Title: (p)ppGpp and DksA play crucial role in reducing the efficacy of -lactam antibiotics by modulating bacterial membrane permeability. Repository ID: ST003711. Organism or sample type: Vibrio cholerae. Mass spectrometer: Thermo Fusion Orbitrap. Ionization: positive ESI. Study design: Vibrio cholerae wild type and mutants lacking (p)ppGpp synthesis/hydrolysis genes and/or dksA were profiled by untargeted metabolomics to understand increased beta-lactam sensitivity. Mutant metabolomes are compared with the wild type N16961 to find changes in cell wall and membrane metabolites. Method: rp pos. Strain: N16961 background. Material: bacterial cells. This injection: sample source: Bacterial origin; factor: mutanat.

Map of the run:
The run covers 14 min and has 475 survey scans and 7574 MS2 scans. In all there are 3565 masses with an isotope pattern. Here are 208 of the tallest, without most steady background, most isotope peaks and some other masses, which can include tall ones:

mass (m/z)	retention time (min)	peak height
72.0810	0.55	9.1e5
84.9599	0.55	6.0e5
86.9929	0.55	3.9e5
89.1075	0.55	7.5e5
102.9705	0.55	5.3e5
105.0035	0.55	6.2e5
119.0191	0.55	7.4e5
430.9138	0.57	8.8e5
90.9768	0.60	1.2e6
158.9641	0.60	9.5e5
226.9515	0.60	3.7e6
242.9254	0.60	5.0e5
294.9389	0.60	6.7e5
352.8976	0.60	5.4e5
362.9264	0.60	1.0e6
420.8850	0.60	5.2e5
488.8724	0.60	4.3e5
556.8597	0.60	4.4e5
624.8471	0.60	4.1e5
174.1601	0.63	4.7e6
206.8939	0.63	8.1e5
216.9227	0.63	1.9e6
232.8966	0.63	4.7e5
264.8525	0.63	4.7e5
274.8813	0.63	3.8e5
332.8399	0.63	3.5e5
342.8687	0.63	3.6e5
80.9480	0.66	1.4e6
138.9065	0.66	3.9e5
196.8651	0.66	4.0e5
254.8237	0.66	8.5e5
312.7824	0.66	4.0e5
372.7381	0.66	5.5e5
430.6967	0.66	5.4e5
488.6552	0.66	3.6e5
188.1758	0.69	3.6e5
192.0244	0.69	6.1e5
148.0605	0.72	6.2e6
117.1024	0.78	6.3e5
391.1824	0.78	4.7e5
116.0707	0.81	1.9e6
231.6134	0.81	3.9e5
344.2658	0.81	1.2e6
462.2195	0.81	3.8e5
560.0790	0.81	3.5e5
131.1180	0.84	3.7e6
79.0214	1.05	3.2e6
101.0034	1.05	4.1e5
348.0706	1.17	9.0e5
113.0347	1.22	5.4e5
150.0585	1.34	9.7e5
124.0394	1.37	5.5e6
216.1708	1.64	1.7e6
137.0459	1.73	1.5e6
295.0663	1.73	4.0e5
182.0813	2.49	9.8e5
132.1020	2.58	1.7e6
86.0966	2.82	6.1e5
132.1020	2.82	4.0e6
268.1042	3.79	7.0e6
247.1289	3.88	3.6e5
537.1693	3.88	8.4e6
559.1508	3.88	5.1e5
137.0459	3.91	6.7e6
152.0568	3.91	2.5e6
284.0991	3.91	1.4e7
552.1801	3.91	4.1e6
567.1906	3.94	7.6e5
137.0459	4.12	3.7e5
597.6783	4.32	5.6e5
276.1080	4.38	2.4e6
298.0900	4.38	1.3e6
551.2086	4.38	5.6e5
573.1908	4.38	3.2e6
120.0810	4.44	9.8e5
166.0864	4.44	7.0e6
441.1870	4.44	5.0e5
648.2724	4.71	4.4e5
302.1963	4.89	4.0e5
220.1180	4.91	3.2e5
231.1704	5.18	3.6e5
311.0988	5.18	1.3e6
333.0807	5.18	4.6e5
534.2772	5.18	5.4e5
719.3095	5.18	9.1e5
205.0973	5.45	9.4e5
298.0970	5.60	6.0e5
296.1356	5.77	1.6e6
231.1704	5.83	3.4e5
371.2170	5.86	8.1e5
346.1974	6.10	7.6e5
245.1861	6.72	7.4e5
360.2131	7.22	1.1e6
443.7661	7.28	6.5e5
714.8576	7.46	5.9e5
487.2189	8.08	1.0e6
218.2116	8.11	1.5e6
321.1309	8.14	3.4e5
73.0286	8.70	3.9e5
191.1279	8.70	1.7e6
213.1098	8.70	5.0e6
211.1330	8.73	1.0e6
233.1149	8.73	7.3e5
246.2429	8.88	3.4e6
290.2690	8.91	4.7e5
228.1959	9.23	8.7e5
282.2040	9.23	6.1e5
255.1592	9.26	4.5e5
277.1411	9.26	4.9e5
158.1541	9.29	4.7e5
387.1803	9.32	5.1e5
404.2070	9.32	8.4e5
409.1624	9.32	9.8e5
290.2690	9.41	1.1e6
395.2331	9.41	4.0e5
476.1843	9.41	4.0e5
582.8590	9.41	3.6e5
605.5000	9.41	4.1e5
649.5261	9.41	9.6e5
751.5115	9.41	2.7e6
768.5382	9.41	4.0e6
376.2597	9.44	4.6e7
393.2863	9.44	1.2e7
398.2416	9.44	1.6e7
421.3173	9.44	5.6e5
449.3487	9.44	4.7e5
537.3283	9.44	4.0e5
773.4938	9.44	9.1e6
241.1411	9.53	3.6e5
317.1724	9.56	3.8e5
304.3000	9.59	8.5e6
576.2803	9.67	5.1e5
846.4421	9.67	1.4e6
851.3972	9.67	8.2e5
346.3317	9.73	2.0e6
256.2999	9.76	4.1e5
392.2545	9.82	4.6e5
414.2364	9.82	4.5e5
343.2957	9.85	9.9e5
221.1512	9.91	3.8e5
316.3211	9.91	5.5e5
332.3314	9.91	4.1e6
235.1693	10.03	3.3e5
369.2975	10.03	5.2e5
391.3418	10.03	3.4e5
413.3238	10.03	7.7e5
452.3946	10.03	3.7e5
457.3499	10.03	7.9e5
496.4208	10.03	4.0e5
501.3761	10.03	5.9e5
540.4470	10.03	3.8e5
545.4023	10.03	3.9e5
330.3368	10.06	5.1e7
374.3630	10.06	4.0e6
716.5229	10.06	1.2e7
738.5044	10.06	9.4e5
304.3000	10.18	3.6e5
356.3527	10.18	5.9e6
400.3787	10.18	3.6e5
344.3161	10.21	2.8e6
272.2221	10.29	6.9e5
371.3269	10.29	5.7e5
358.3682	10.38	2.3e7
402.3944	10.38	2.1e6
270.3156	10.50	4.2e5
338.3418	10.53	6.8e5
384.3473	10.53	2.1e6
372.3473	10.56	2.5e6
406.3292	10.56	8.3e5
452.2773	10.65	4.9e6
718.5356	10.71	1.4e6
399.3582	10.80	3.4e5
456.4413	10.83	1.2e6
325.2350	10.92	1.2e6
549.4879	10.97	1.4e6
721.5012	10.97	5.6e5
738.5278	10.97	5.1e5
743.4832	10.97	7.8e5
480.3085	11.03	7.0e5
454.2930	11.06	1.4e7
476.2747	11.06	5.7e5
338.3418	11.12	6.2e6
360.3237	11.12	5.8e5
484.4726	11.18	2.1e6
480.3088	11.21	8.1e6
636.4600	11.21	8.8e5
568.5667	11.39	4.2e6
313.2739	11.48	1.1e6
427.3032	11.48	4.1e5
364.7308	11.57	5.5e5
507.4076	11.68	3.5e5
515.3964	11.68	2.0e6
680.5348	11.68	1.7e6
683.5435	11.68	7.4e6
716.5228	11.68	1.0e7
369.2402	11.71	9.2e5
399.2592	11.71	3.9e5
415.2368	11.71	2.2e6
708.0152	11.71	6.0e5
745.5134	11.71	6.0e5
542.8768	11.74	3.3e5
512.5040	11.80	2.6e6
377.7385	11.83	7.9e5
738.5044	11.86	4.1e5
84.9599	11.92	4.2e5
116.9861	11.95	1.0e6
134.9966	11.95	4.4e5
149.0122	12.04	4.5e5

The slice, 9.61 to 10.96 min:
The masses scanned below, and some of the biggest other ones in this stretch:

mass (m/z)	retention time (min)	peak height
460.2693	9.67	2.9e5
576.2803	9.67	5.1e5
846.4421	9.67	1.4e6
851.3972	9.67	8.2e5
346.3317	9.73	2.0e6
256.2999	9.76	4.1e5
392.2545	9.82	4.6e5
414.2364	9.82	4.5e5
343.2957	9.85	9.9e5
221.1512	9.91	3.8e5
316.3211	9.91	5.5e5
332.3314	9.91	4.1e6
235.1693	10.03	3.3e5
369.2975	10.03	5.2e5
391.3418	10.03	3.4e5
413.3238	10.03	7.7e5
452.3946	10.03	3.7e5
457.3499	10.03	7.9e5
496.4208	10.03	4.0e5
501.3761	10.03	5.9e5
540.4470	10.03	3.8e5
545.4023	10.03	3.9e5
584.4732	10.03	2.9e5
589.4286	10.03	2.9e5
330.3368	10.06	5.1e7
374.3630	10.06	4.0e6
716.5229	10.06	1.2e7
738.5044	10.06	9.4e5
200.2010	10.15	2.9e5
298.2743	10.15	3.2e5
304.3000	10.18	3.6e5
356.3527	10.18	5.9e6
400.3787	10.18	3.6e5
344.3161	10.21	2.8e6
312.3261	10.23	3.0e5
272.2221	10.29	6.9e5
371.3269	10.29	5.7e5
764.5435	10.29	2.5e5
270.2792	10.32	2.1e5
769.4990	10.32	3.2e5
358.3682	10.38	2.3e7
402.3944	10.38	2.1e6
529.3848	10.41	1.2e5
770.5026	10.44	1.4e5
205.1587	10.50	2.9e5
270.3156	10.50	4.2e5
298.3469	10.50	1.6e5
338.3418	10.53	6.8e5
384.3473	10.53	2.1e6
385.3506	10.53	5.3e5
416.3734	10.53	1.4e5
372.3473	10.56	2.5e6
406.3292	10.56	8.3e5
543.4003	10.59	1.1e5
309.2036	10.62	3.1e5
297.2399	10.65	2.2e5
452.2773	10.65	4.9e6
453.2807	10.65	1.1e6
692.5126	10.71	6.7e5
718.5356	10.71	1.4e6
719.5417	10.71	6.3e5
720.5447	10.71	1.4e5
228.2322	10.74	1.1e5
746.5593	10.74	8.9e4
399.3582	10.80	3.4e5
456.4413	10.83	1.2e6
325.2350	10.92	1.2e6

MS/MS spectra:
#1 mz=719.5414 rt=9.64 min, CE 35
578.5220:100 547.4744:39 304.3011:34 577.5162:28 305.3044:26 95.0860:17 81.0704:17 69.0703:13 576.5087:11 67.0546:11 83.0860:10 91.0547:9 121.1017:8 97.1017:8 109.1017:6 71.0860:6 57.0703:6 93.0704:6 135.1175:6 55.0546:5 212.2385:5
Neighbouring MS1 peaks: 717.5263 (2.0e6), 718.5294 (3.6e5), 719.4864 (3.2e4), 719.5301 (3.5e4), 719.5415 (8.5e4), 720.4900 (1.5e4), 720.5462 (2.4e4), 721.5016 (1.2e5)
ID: Likely the lipid PE 34:1 (C39H76NO8P, [M+H]+). What was isolated is the M+1 isotope of that ion. Confidence 0.76.

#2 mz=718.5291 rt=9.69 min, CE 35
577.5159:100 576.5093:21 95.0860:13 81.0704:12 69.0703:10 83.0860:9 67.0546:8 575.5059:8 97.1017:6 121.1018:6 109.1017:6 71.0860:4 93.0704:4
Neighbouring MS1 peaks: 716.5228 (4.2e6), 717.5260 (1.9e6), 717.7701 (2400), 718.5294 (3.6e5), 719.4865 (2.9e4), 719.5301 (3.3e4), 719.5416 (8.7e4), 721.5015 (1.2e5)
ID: Small ions: 121.1018 C9H13+, 109.1017 C8H13+, 97.1017 C7H13+, 95.0860 C7H11+, 83.0860 C6H11+, 81.0704 C6H9+, 69.0703 C5H9+, 67.0546 C5H7+.

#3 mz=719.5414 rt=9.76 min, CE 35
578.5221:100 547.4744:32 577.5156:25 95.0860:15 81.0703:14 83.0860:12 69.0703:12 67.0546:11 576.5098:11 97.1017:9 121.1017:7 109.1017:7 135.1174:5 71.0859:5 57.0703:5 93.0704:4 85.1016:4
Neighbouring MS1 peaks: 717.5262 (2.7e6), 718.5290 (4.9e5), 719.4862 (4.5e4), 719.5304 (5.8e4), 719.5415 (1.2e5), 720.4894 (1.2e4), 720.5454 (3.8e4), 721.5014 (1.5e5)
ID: Composition C39H77NO8P+; not identified further. Confidence 0.94. Class: Glycerophospholipids. What was isolated is the M+1 isotope of that ion.

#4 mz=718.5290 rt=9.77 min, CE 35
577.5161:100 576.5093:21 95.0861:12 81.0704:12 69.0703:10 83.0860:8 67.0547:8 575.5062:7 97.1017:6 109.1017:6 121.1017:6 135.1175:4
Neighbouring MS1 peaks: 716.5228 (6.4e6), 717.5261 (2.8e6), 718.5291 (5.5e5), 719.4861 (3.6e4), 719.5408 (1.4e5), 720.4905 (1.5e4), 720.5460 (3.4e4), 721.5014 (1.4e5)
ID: Small ions: 121.1017 C9H13+, 109.1017 C8H13+, 97.1017 C7H13+, 95.0861 C7H11+, 83.0860 C6H11+, 81.0704 C6H9+, 69.0703 C5H9+, 67.0547 C5H7+.

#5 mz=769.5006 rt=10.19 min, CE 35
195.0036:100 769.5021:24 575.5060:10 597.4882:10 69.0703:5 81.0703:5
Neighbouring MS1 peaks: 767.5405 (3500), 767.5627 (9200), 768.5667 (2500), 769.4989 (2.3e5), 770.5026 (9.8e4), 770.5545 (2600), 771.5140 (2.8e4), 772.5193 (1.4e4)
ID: C40H75NaO10P+; most likely C40H75O10P as [M+Na]+. No structure assigned. Confidence 0.98. Class: Glycerophospholipids.
Peaks:
  769.5021 precursor
  575.5060 C37H67O4+
  195.0036 C3H9NaO6P+
  81.0703 C6H9+
  69.0703 C5H9+

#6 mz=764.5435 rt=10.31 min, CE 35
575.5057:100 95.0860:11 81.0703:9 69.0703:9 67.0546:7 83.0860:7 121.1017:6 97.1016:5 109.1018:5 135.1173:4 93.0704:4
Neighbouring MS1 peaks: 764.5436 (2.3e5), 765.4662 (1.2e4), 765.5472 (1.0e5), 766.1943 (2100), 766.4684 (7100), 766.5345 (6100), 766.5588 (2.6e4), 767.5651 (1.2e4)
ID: Comes out with scan 5, and together they fit one molecule, C40H75O10P, as [M+Na]+ there and [M+NH4]+ here. PG 34:2, C40H75O10P, [M+NH4]+; phosphatidylglycerol (or its isomer BMP) by its class-specific fragments.
Peaks:
  575.5057 C37H67O4+
  135.1173 C10H15+
  121.1017 C9H13+
  109.1018 C8H13+
  97.1016 C7H13+
  95.0860 C7H11+
  93.0704 C7H9+
  83.0860 C6H11+
  81.0703 C6H9+
  69.0703 C5H9+
  67.0546 C5H7+

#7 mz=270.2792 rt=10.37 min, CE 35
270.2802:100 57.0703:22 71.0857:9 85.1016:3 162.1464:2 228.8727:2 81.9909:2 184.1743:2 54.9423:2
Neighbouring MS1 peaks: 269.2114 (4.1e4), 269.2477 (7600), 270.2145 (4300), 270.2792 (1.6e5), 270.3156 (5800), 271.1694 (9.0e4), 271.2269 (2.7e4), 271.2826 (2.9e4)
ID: Composition C17H36NO+; not identified further. Confidence 1.00.
Peaks:
  270.2802 precursor
  85.1016 C6H13+
  71.0857 C5H11+
  57.0703 C4H9+

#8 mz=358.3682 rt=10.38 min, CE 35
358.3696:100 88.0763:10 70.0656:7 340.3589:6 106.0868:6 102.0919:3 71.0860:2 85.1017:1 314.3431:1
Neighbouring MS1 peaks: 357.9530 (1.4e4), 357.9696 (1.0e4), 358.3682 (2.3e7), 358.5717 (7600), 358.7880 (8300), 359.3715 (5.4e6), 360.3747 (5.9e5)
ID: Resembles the [M+H]+ spectrum of Lauryldiethanolamine (CCCCCCCCCCCCN(CCO)CCO, m/z 274.2741); the precursor differs by +C6H12. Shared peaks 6, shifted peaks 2. Ion C22H48NO2+, neutral C22H47NO2. Probably C6H12 more (longer chain); the site is not known. Treat the relationship as a lead only.
Peaks:
  358.3696 precursor
  340.3589 C22H46NO+
  314.3431 C20H44NO+
  106.0868 C4H12NO2+
  102.0919 C5H12NO+
  88.0763 C4H10NO+
  85.1017 C6H13+
  71.0860 C5H11+
  70.0656 C4H8N+

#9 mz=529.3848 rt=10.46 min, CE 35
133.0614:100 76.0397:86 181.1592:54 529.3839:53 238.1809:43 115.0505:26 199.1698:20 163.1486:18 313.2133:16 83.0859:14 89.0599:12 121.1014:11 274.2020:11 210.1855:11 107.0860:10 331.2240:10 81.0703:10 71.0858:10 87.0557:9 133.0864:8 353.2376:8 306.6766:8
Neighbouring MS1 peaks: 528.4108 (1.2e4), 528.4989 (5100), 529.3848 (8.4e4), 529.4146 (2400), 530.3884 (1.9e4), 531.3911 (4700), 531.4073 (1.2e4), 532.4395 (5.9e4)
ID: Candidate ion formulas, none certain: C28H53N2O7+ 0.85. If C28H53N2O7+: fragments: 331.2240 C16H31N2O5+, 313.2133 C16H29N2O4+, 274.2020 C14H28NO4+, 238.1809 C14H24NO2+, 210.1855 C13H24NO+, 199.1698 C12H23O2+, 181.1592 C12H21O+, 163.1486 C12H19+, 133.0614 C4H9N2O3+, 121.1014 C9H13+, 115.0505 C4H7N2O2+, 107.0860 C8H11+, 87.0557 C3H7N2O+, 83.0859 C6H11+, 81.0703 C6H9+, 76.0397 C2H6NO2+, 71.0858 C5H11+.

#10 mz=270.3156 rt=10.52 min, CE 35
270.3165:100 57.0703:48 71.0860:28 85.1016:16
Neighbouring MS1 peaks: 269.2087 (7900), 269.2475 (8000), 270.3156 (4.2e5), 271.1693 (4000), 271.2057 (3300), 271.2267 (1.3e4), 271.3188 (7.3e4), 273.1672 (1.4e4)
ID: Composition C18H40N+; not identified further. Confidence 1.00. Class: Organonitrogen compounds.
Peaks:
  270.3165 precursor
  85.1016 C6H13+
  71.0860 C5H11+
  57.0703 C4H9+

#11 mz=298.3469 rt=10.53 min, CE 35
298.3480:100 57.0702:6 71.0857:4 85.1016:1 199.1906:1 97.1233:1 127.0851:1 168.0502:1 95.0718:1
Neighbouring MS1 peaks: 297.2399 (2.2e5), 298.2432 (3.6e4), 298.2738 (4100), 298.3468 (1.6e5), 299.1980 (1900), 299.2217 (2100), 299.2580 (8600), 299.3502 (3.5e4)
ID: Composition C20H44N+; not identified further. Confidence 1.00. Class: Organonitrogen compounds.
Peaks:
  298.3480 precursor
  85.1016 C6H13+
  71.0857 C5H11+
  57.0702 C4H9+

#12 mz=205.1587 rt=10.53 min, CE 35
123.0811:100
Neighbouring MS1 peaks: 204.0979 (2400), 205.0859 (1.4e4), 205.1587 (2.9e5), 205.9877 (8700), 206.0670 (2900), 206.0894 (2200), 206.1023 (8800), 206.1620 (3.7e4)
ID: Composition C14H21O+; not identified further. Confidence 1.00.
Peaks:
  123.0811 C8H11O+

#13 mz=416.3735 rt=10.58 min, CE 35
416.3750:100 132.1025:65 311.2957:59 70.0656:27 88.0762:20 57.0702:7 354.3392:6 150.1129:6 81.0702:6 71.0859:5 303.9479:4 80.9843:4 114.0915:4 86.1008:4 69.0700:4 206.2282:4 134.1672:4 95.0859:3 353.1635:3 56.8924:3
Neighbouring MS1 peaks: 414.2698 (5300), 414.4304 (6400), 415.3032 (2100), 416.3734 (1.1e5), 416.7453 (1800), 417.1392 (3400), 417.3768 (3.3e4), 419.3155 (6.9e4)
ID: Composition C24H50NO4+; not identified further. Confidence 1.00. Class: Fatty Acyls.
Peaks:
  416.3750 precursor
  354.3392 C22H44NO2+
  311.2957 C20H39O2+
  150.1129 C6H16NO3+
  132.1025 C6H14NO2+
  114.0915 C6H12NO+
  95.0859 C7H11+
  88.0762 C4H10NO+
  81.0702 C6H9+
  71.0859 C5H11+
  70.0656 C4H8N+
  69.0700 C5H9+
  57.0702 C4H9+

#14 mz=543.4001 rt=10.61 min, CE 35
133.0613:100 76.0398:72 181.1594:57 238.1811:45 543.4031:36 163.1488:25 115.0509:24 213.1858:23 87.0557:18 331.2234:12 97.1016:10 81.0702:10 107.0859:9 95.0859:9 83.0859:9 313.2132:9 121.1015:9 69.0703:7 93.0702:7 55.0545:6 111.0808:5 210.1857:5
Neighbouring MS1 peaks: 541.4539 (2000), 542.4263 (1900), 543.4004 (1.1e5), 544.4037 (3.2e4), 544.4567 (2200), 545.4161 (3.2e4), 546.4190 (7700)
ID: C29H55N2O7+; most likely C29H54N2O7 as [M+H]+. No structure assigned. Confidence 0.92. Class: Carboxylic acids and derivatives.
Peaks:
  543.4031 precursor
  331.2234 C16H31N2O5+
  313.2132 C16H29N2O4+
  238.1811 C14H24NO2+
  213.1858 C13H25O2+
  210.1857 C13H24NO+
  181.1594 C12H21O+
  163.1488 C12H19+
  133.0613 C4H9N2O3+
  121.1015 C9H13+
  115.0509 C4H7N2O2+
  111.0808 C7H11O+
  107.0859 C8H11+
  97.1016 C7H13+
  95.0859 C7H11+
  93.0702 C7H9+
  87.0557 C3H7N2O+
  83.0859 C6H11+
  81.0702 C6H9+
  76.0398 C2H6NO2+
  69.0703 C5H9+
  55.0545 C4H7+

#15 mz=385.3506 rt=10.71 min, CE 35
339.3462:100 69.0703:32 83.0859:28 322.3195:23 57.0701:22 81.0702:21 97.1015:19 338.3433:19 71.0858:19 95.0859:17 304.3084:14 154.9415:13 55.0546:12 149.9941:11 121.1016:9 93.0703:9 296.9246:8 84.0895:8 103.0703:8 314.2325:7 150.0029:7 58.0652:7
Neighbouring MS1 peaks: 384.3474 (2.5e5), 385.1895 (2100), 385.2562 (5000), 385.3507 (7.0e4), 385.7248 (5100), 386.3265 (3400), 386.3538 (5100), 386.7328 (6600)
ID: C23H46NO3+; most likely C23H45NO3 as [M+H]+. No structure assigned. What was isolated is the M+1 isotope of that ion. Confidence 0.91.

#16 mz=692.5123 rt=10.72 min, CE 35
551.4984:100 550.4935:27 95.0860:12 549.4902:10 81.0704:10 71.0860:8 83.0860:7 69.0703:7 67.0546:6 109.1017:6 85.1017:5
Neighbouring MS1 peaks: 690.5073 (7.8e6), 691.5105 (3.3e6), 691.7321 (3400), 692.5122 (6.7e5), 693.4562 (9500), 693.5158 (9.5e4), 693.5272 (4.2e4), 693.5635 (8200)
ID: Small ions: 109.1017 C8H13+, 95.0860 C7H11+, 85.1017 C6H13+, 83.0860 C6H11+, 81.0704 C6H9+, 71.0860 C5H11+, 69.0703 C5H9+, 67.0546 C5H7+.

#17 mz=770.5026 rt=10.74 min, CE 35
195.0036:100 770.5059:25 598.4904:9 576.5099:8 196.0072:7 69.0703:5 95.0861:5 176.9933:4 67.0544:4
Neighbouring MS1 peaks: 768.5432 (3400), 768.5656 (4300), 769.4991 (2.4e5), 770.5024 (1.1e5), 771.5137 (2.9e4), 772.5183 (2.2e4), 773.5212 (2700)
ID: Ion formula probably C40H75NaO10P+.

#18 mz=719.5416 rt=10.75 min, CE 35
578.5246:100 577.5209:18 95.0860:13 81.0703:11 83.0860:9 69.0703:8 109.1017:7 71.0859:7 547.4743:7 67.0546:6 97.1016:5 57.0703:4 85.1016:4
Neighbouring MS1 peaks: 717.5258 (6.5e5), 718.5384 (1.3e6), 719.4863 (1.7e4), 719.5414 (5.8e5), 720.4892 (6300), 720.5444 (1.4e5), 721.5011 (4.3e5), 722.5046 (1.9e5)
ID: Composition C39H77NO8P+; not identified further. What was isolated is the M+1 isotope of that ion.

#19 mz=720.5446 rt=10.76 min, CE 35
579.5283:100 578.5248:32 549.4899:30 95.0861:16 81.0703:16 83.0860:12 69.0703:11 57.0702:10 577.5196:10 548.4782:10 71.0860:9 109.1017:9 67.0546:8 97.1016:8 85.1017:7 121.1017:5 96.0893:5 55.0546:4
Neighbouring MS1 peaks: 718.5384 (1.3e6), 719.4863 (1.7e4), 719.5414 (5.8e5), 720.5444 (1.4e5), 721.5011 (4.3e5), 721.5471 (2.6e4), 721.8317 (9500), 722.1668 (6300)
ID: Mass differences fit C2H8NO4P to 579.5283. Small ions: 121.1017 C9H13+, 109.1017 C8H13+, 97.1016 C7H13+, 95.0861 C7H11+, 85.1017 C6H13+, 83.0860 C6H11+, 81.0703 C6H9+, 71.0860 C5H11+, 69.0703 C5H9+, 67.0546 C5H7+, 57.0702 C4H9+.

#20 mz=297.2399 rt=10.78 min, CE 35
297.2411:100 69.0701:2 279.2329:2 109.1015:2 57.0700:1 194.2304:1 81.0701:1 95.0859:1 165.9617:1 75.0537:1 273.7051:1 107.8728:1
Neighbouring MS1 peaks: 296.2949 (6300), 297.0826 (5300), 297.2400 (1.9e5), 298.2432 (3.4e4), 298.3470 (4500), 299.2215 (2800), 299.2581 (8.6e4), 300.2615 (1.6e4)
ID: Composition C16H34NaO3+; not identified further. Another ion of the same compound would help confirm this.

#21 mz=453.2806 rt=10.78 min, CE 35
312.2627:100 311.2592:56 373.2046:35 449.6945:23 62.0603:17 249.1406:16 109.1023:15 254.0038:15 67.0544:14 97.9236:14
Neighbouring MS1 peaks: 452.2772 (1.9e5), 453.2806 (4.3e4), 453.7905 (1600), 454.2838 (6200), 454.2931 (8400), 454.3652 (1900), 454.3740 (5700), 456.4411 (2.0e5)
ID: Composition C21H43NO7P+; not identified further. What was isolated is the M+1 isotope of that ion.

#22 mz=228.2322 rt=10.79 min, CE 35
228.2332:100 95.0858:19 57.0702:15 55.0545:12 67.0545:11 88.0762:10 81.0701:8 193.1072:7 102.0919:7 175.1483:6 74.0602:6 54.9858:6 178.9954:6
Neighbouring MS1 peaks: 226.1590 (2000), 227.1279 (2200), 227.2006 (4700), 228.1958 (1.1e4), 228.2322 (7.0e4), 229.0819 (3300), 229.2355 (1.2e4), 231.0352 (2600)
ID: Likely Tetradecanamide, CCCCCCCCCCCCCC(N)=O or a close isomer (C14H29NO, [M+H]+). Confidence 0.81. Class: Fatty Acyls.
Peaks:
  228.2332 precursor
  102.0919 C5H12NO+
  95.0858 C7H11+
  88.0762 C4H10NO+
  81.0701 C6H9+
  74.0602 C3H8NO+
  67.0545 C5H7+
  57.0702 C4H9+
  55.0545 C4H7+

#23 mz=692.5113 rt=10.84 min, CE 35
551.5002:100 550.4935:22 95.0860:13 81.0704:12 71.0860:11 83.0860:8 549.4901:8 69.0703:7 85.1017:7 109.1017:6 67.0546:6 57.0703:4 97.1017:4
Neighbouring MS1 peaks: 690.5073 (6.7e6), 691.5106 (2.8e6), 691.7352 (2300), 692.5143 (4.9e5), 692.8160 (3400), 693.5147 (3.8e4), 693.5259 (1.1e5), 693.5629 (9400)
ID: Small ions: 109.1017 C8H13+, 95.0860 C7H11+, 85.1017 C6H13+, 83.0860 C6H11+, 81.0704 C6H9+, 71.0860 C5H11+, 69.0703 C5H9+, 67.0546 C5H7+.

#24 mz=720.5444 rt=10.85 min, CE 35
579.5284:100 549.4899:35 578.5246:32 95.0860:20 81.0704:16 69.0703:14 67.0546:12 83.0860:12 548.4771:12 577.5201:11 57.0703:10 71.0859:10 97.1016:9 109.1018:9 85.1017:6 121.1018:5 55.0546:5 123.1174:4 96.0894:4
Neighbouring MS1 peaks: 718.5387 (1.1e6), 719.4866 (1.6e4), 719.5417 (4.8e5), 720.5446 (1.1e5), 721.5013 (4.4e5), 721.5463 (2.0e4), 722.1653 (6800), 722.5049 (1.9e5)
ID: Mass differences fit C2H8NO4P to 579.5284. Small ions: 121.1018 C9H13+, 109.1018 C8H13+, 97.1016 C7H13+, 95.0860 C7H11+, 85.1017 C6H13+, 83.0860 C6H11+, 81.0704 C6H9+, 71.0859 C5H11+, 69.0703 C5H9+, 67.0546 C5H7+, 57.0703 C4H9+.

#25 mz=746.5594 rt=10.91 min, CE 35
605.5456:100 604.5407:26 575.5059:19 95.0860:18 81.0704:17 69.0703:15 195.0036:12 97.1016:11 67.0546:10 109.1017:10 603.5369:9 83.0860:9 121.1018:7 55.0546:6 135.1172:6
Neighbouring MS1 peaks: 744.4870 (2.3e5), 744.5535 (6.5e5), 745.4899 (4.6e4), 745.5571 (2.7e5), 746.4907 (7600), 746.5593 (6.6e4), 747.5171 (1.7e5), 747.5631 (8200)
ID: Small ions: 135.1172 C10H15+, 121.1018 C9H13+, 109.1017 C8H13+, 97.1016 C7H13+, 95.0860 C7H11+, 83.0860 C6H11+, 81.0704 C6H9+, 69.0703 C5H9+, 67.0546 C5H7+, 55.0546 C4H7+.

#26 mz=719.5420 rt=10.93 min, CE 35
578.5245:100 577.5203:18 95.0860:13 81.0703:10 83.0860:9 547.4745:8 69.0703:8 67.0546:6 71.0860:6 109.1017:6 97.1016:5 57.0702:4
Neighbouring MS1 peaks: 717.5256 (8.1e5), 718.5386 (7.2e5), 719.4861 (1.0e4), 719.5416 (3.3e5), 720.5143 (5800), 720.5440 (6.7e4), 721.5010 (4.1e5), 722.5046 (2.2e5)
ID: Composition C39H77NO8P+; not identified further. What was isolated is the M+1 isotope of that ion.

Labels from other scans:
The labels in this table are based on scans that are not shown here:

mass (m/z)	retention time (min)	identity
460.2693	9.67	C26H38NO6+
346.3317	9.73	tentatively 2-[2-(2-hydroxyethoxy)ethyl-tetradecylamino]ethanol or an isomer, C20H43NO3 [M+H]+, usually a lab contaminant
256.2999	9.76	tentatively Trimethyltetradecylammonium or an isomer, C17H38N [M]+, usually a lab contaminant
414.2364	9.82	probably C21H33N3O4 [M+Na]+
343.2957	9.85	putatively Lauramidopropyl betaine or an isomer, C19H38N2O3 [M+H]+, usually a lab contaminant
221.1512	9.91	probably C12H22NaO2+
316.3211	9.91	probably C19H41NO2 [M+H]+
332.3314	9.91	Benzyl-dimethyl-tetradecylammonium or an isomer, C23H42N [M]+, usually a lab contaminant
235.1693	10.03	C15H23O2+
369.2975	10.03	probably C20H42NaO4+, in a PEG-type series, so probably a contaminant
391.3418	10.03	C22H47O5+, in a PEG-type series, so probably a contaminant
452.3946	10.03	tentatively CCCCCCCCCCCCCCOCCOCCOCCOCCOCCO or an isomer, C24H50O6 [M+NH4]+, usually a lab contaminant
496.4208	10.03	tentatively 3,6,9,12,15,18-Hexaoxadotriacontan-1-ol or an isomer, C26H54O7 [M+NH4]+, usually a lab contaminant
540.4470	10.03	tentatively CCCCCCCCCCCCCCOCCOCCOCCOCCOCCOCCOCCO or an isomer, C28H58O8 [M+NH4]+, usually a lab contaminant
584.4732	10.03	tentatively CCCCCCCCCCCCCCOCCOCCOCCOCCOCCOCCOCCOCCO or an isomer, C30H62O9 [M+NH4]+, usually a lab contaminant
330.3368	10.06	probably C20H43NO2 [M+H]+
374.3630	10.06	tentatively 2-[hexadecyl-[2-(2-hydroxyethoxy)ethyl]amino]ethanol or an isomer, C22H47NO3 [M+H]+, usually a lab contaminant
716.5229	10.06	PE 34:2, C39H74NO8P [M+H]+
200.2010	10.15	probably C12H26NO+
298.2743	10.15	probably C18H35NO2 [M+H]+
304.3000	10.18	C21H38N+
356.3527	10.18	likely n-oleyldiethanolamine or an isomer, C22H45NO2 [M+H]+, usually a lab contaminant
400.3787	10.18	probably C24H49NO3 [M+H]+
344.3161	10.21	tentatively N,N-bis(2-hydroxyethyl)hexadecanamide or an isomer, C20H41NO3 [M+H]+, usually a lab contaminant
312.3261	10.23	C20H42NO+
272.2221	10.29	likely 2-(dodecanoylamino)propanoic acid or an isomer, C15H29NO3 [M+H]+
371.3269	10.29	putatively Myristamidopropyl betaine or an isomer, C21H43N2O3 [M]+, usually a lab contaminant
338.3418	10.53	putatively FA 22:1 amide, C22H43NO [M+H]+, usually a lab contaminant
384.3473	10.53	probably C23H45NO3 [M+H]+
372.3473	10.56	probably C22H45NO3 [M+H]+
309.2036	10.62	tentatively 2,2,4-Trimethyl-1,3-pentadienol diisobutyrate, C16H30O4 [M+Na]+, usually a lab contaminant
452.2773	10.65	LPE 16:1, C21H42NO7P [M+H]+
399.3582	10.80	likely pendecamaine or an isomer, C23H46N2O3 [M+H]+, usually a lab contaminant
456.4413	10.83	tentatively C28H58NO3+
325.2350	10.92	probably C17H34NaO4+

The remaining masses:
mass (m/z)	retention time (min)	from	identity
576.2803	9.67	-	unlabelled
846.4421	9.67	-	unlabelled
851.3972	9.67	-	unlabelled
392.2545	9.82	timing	probably [M+H]+ of the molecule that gives 414.2364 (C21H33N3O4)
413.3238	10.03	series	likely an ethoxylated polymer, one of a series with steps of C2H4O
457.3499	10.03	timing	probably [M+Na]+ of the molecule that gives 452.3946 (tentatively CCCCCCCCCCCCCCOCCOCCOCCOCCOCCO or an isomer), usually a lab contaminant
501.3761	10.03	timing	probably [M+Na]+ of the molecule that gives 496.4208 (tentatively 3,6,9,12,15,18-Hexaoxadotriacontan-1-ol or an isomer), usually a lab contaminant
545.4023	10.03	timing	probably [M+Na]+ of the molecule that gives 540.4470 (tentatively CCCCCCCCCCCCCCOCCOCCOCCOCCOCCOCCOCCO or an isomer), usually a lab contaminant
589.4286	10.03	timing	probably [M+Na]+ of the molecule that gives 584.4732 (tentatively CCCCCCCCCCCCCCOCCOCCOCCOCCOCCOCCOCCOCCO or an isomer), usually a lab contaminant
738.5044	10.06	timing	probably [M+Na]+ of the molecule that gives 716.5229 (PE 34:2)
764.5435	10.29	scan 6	PG 34:2 or its isomer BMP, C40H75O10P [M+NH4]+
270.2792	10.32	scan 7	C17H36NO+
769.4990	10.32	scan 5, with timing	probably [M+Na]+ of the molecule that gives 764.5435 (PG 34:2 or its isomer BMP)
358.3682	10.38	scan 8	probably C22H47NO2 [M+H]+
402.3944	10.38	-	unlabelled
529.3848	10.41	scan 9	unlabelled
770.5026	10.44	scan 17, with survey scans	probably an isotope peak of 769.4990
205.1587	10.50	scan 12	C14H21O+
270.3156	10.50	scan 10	C18H40N+
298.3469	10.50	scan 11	C20H44N+
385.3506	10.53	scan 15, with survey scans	probably an isotope peak of 384.3473
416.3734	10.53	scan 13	C24H50NO4+
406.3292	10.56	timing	probably [M+Na]+ of the molecule that gives 384.3473 (C23H45NO3)
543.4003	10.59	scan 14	probably C29H54N2O7 [M+H]+
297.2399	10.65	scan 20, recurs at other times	probably C16H34NaO3+ (perhaps background, or a peak's tail)
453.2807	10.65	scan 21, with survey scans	probably an isotope peak of 452.2773
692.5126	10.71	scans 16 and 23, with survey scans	probably an isotope peak of 690.5071
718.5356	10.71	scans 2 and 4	unlabelled
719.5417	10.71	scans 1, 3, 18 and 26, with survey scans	probably an isotope peak of 718.5356
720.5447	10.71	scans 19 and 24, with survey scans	probably an isotope peak of 718.5356
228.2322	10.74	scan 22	likely Tetradecanamide or an isomer, C14H29NO [M+H]+, usually a lab contaminant
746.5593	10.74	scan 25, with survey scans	probably an isotope peak of 744.5535

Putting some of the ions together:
- At 9.82 min, 2 masses probably come from one molecule, C21H33N3O4: 414.2364 [M+Na]+ and 392.2545 [M+H]+.
- At 10.03 min, 2 masses probably come from one molecule, tentatively 3,6,9,12,15,18-Hexaoxadotriacontan-1-ol or an isomer (C26H54O7), usually a lab contaminant: 496.4208 [M+NH4]+ and 501.3761 [M+Na]+.
- At 10.03 min, 2 masses probably come from one molecule, tentatively CCCCCCCCCCCCCCOCCOCCOCCOCCOCCOCCOCCO or an isomer (C28H58O8), usually a lab contaminant: 540.4470 [M+NH4]+ and 545.4023 [M+Na]+.
- At 10.03 min, 2 masses probably come from one molecule, tentatively CCCCCCCCCCCCCCOCCOCCOCCOCCOCCO or an isomer (C24H50O6), usually a lab contaminant: 452.3946 [M+NH4]+ and 457.3499 [M+Na]+.
- At 10.03 min, 2 masses probably come from one molecule, tentatively CCCCCCCCCCCCCCOCCOCCOCCOCCOCCOCCOCCOCCO or an isomer (C30H62O9), usually a lab contaminant: 584.4732 [M+NH4]+ and 589.4286 [M+Na]+.
- At 10.06 min, 2 masses probably come from one molecule, PE 34:2 (C39H74NO8P): 716.5229 [M+H]+ and 738.5044 [M+Na]+.
- At 10.29 min, 2 masses probably come from one molecule, PG 34:2 or its isomer BMP (C40H75O10P): 764.5435 [M+NH4]+ and 769.4990 [M+Na]+.
- At 10.53 min, 2 masses probably come from one molecule, C23H45NO3: 384.3473 [M+H]+ and 406.3292 [M+Na]+.